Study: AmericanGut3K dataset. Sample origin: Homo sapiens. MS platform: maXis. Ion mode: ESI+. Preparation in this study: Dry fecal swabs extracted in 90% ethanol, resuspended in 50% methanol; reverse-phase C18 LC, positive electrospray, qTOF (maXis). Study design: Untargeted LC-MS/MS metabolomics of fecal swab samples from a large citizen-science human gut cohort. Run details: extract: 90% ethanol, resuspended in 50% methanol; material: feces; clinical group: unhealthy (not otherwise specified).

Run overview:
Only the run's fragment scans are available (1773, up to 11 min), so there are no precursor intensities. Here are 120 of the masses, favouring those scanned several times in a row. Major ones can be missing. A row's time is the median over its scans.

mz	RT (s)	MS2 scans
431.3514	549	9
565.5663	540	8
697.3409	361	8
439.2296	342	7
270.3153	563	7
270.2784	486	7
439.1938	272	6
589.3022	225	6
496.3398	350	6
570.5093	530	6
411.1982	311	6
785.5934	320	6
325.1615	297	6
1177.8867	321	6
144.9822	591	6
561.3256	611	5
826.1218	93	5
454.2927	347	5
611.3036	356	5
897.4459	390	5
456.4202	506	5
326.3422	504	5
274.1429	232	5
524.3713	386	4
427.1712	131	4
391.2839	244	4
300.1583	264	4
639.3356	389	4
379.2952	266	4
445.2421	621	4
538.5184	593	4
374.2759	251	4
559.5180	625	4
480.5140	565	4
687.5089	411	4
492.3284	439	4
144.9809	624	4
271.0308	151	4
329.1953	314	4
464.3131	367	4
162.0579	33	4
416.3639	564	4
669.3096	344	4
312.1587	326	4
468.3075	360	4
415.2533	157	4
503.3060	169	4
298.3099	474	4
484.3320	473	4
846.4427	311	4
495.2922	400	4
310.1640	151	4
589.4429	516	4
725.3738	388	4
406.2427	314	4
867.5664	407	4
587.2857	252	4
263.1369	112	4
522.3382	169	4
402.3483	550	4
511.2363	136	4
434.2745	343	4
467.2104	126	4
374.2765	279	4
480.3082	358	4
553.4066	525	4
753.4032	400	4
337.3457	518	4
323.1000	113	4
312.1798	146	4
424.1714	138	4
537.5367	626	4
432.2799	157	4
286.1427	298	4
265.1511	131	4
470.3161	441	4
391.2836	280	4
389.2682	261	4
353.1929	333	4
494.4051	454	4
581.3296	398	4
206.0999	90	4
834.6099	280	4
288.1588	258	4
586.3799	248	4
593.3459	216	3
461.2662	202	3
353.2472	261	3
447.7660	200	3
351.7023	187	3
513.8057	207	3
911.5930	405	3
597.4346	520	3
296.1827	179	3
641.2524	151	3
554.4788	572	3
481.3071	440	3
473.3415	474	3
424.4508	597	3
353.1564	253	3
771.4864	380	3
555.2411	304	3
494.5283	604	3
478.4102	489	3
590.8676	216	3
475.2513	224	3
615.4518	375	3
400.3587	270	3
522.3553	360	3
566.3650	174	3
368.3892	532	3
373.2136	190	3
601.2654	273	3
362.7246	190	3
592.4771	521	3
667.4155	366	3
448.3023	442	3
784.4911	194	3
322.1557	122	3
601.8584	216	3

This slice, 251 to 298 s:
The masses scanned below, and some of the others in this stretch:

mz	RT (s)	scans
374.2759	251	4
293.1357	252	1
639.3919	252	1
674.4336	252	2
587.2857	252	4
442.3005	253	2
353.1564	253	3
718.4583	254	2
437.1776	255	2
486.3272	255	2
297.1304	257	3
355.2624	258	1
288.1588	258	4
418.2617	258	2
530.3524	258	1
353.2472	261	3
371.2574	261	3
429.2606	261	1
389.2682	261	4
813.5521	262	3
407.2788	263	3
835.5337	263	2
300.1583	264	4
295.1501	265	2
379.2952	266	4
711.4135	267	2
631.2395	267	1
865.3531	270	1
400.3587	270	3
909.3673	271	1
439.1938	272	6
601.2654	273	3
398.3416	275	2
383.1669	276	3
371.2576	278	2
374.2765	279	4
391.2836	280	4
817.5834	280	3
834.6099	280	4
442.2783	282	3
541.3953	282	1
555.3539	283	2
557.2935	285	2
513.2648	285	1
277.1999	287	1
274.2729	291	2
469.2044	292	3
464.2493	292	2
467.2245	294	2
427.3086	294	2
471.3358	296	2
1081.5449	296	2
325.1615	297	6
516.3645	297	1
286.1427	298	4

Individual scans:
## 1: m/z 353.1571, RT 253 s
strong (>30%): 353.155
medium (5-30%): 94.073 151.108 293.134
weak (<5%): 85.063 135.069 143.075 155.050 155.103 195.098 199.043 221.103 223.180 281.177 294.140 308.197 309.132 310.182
Precursor loses C2H4O2 to 293.134. Peaks explained: 293.134 C14H22NaO5+, 151.108 C8H16NaO+, 85.063 C5H9O+. Tentative composition C16H26NaO7+.

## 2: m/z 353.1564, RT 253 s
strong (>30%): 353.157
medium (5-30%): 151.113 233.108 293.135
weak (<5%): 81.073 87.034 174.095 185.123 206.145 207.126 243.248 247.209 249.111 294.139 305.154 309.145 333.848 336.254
Precursor loses C2H4O2 to 293.135. Tentative composition C16H26NaO7+.

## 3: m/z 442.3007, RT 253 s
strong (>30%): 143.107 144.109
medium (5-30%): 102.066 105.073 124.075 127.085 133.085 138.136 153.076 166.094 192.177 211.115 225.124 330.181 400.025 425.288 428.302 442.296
Composition C20H44NO9+; not identified further. This scan alone may not settle the call.

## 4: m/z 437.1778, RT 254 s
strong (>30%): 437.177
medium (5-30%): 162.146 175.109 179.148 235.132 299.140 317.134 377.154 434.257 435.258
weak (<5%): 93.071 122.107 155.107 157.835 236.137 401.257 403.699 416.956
Precursor loses C2H4O2 to 377.154. Fragment formulas: 377.154 C18H26NaO7+, 317.134 C16H22NaO5+, 235.132 C14H19O3+. Tentative composition C20H30NaO9+. Estimated probability 0.80.

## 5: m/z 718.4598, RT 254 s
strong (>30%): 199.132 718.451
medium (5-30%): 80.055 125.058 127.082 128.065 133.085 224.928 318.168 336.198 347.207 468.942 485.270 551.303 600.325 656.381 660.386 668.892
Tentative composition C33H68NO15+. This scan alone may not settle the call. Estimated probability 0.80.

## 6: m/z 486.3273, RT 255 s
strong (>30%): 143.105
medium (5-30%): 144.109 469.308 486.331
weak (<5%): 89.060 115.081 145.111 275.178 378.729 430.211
Tentative composition C22H48NO10+. Another ion of the same compound would help confirm this. Estimated probability 0.88.

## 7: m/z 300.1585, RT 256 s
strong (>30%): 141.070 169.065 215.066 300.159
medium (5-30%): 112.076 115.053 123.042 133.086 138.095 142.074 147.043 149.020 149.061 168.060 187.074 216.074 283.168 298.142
Fragments: 169.065 C12H9O+, 141.070 C11H9+, 112.076 C6H10NO+. Ion C18H22NO3+, likely [M+H]+ of C18H21NO3; structure open.

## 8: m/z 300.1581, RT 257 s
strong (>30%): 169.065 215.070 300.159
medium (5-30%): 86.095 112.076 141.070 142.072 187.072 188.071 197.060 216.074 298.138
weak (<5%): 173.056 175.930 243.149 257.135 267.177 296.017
Peaks explained: 215.070 C13H11O3+, 169.065 C12H9O+, 141.070 C11H9+, 112.076 C6H10NO+. Tentatively O=C(C=CC=CC=Cc1ccc(O)c(O)c1)N1CCCCC1 (C18H21NO3, [M+H]+). Estimated probability 0.63.
Structure candidates for C18H21NO3 [M+H]+, most likely first: 63% O=C(C=CC=CC=Cc1ccc(O)c(O)c1)N1CCCCC1 | 37% none of these

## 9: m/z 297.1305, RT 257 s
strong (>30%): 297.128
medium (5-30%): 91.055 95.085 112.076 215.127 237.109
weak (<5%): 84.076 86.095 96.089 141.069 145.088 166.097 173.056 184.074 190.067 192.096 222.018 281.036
Precursor loses C2H4O2 to 237.109. Low-mass fragments fit 141.069 C11H9+, 112.076 C6H10NO+, 91.055 C7H7+. Commonly read as 91.055 (benzyl or tropylium), though other structures fit.

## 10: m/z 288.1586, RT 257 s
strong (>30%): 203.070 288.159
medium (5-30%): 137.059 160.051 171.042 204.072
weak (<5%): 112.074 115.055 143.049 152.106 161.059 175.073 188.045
Fragment formulas: 203.070 C12H11O3+, 152.106 C9H14NO+, 143.049 C10H7O+, 137.059 C8H9O2+. Composition C17H22NO3+; not identified further. Estimated probability 1.00. Likely class: Phenols.

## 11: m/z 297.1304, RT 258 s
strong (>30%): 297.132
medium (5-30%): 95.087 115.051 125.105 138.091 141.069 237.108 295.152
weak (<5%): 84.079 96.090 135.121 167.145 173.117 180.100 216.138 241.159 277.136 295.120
Precursor loses C2H4O2 to 237.108. Low-mass fragments fit 141.069 C11H9+, 84.079 C5H10N+. Commonly read as 84.079 (lysine or pipecolate immonium), though other structures fit.

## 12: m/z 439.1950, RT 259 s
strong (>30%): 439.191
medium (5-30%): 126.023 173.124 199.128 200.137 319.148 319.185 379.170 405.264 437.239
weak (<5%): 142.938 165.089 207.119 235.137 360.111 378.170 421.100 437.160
Tentative composition C20H32NaO9+. This scan alone may not settle the call.

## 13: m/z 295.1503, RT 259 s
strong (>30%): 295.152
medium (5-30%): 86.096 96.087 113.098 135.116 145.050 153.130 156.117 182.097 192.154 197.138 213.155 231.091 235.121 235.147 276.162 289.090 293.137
Low-mass fragments fit 86.096 C5H12N+. Commonly read as 86.096 (leucine or isoleucine immonium), though other structures fit.

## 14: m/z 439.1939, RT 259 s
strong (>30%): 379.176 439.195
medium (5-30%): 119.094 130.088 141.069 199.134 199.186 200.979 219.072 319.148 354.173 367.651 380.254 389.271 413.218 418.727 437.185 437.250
Tentative composition C20H32NaO9+. This scan alone may not settle the call.

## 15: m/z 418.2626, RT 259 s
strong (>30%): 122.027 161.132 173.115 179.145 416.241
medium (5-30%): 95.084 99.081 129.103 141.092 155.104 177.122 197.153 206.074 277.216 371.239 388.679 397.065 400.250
Precursor loses H2O to 400.250. Low-mass fragments fit 161.132 C12H17+, 129.103 C6H13N2O+, 99.081 C6H11O+.

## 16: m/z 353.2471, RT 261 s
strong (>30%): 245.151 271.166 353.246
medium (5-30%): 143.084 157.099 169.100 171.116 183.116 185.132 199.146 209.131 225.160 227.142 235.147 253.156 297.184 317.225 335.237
Fragments: 335.237 C24H31O+, 297.184 C20H25O2+, 271.166 C18H23O2+, 245.151 C16H21O2+, 235.147 C18H19+, 169.100 C13H13+. Composition C24H33O2+; not identified further. Estimated probability 1.00. Likely class: Steroids and steroid derivatives. Possibly formed in the source.

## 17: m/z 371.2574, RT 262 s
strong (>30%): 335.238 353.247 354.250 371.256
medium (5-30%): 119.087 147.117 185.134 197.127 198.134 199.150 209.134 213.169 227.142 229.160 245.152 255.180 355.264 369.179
Precursor loses H2O to 353.247. Composition C24H35O3+; not identified further. This scan alone may not settle the call.

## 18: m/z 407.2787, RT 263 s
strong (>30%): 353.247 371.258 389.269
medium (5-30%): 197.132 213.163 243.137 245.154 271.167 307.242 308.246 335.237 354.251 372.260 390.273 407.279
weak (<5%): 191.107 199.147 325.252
Neutral losses: H2O (water) to 389.269. Level 3: C24H38O5 | [M+H]+ | 3-alpha-7-beta-12-keto or isomer | CC(CCC(=O)O)C1CCC2C3C(O)CC4CC(O)CCC4(C)C3CC(=O)C12C

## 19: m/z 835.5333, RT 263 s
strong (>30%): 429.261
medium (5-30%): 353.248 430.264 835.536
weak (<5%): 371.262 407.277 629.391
Elutes with scan 18, and together they fit one molecule, C24H38O5, as [M+H]+ there and [2M+Na]+ here. The ion is then C48H76NaO10+.

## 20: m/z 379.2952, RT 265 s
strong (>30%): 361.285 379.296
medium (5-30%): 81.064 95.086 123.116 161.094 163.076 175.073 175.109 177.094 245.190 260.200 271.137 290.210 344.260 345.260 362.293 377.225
Precursor loses H2O to 361.285. Assigned ions: 361.285 C22H37N2O2+, 290.210 C18H28NO2+, 260.200 C17H26NO+, 245.190 C17H25O+, 123.116 C9H15+, 95.086 C7H11+. Tentative composition C22H39N2O3+. Estimated probability 0.53.

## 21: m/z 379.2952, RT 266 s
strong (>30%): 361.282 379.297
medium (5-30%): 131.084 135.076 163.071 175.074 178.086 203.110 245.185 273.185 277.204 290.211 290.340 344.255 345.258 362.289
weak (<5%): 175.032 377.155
Precursor loses H2O to 361.282. Assigned product ions: 361.282 C22H37N2O2+, 344.255 C22H34NO2+, 245.185 C12H25N2O3+. Tentative composition C22H39N2O3+. Estimated probability 0.55.

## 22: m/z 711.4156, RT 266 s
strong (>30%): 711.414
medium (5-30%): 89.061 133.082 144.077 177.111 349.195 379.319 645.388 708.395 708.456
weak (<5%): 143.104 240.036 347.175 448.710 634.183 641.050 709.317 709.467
Tentative composition C32H64NaO15+. Another ion of the same compound would help confirm this.

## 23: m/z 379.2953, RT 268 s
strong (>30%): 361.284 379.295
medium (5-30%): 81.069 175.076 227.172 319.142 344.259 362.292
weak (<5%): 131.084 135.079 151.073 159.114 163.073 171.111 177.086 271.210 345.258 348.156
Precursor loses H2O to 361.284, H2O + NH3 to 344.259. Tentative composition C22H39N2O3+. This scan alone may not settle the call. Estimated probability 0.82.

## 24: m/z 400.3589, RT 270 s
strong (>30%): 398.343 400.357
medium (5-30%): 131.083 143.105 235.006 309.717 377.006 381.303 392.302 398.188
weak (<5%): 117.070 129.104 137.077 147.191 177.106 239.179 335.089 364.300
Composition C27H46NO+; not identified further. This scan alone may not settle the call.

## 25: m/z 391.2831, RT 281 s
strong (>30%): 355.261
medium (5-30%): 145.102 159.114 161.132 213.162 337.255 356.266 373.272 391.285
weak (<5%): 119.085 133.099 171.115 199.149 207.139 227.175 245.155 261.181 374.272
The precursor loses H4O2 (two waters) to 355.261. Neutral formula C24H40O5 ([M+H-H2O]+); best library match cholic acid, SMILES C1(C(C)CCC(=O)O)CCC2C3C(O)CC4CC(O)CCC4(C)C3CC(O)C12C. Alternative with the same formula: 1beta,3alpha,7alpha-Trihydroxy-5beta-cholan-24-oic Acid (CC(CCC(=O)O)C1CCC2C3C(O)CC4CC(O)CC(O)C4(C)C3CCC12C).

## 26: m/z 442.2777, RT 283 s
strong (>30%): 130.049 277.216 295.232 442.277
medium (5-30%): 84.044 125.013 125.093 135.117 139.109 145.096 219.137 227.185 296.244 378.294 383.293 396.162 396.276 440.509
Low-mass fragments fit 145.096 C6H13N2O2+, 135.117 C10H15+, 130.049 C5H8NO3+, 84.044 C4H6NO+. Commonly read as 84.044 (glutamate or glutamine fragment), though other structures fit.

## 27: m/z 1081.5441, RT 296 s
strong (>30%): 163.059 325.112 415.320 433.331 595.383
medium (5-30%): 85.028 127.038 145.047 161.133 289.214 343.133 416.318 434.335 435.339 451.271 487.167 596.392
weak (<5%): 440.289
Fragments: 595.383 C33H55O9+, 433.331 C27H45O4+, 415.320 C27H43O3+, 325.112 C12H21O10+, 289.214 C19H29O2+, 163.059 C6H11O5+. Composition C51H85O24+; not identified further. Estimated probability 0.99. Likely class: Steroids and steroid derivatives.

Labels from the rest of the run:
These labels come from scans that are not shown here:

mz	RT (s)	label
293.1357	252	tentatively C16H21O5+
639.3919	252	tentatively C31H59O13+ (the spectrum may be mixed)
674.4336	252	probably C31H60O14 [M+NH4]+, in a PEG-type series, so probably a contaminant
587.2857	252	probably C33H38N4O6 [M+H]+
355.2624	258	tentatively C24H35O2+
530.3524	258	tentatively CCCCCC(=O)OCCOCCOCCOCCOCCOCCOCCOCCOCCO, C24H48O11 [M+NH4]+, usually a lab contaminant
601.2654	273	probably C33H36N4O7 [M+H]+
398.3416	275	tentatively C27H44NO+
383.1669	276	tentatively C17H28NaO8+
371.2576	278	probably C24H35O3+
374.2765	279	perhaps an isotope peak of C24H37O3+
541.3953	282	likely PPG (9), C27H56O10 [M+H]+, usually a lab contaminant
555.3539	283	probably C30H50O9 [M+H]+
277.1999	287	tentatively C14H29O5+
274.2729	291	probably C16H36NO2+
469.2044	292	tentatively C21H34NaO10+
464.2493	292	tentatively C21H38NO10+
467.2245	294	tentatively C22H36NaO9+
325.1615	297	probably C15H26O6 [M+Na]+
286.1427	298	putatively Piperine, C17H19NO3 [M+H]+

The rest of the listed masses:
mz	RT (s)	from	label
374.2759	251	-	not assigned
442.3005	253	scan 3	probably C20H44NO9+
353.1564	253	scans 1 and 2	tentatively C16H26NaO7+
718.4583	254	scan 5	tentatively C33H68NO15+, in a PEG-type series, so probably a contaminant
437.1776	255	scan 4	tentatively C20H30NaO9+
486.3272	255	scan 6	tentatively C22H48NO10+
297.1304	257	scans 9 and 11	not assigned
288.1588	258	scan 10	C17H22NO3+
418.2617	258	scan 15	not assigned
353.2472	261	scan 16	C24H33O2+
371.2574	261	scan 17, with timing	probably [M+H-2H2O]+ of the molecule that gives 407.2788 (tentatively 3-alpha-7-beta-12-keto or an isomer)
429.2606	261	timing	probably [M+Na]+ of the molecule that gives 407.2788 (tentatively 3-alpha-7-beta-12-keto or an isomer)
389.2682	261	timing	probably [M+H-H2O]+ of the molecule that gives 407.2788 (tentatively 3-alpha-7-beta-12-keto or an isomer)
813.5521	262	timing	probably [2M+H]+ of the molecule that gives 407.2788 (tentatively 3-alpha-7-beta-12-keto or an isomer)
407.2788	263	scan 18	tentatively 3-alpha-7-beta-12-keto or an isomer, C24H38O5 [M+H]+
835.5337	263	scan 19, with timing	probably [2M+Na]+ of the molecule that gives 407.2788 (tentatively 3-alpha-7-beta-12-keto or an isomer)
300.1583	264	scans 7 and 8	tentatively O=C(C=CC=CC=Cc1ccc(O)c(O)c1)N1CCCCC1, C18H21NO3 [M+H]+
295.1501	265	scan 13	not assigned
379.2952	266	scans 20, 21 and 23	tentatively C22H39N2O3+
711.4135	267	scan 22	tentatively C32H64NaO15+
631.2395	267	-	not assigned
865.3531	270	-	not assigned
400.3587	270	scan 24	probably C27H46NO+
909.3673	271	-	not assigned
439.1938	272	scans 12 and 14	tentatively C20H32NaO9+
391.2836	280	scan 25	putatively cholic acid or an isomer, C24H40O5 [M+H-H2O]+
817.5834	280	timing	probably [2M+H]+ of the molecule that gives 391.2836 (putatively cholic acid or an isomer)
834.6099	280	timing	probably [2M+NH4]+ of the molecule that gives 391.2836 (putatively cholic acid or an isomer)
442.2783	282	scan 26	not assigned
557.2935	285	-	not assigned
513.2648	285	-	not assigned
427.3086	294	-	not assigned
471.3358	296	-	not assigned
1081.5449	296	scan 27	C51H85O24+
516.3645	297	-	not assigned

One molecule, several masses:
- At 263 s, 6 masses probably come from one molecule, tentatively 3-alpha-7-beta-12-keto or an isomer (C24H38O5): 407.2788 [M+H]+, 429.2606 [M+Na]+, 389.2682 [M+H-H2O]+, 371.2574 [M+H-2H2O]+, 813.5521 [2M+H]+ and 835.5337 [2M+Na]+.
- At 280 s, 3 masses probably come from one molecule, putatively cholic acid or an isomer (C24H40O5): 391.2836 [M+H-H2O]+, 817.5834 [2M+H]+ and 834.6099 [2M+NH4]+.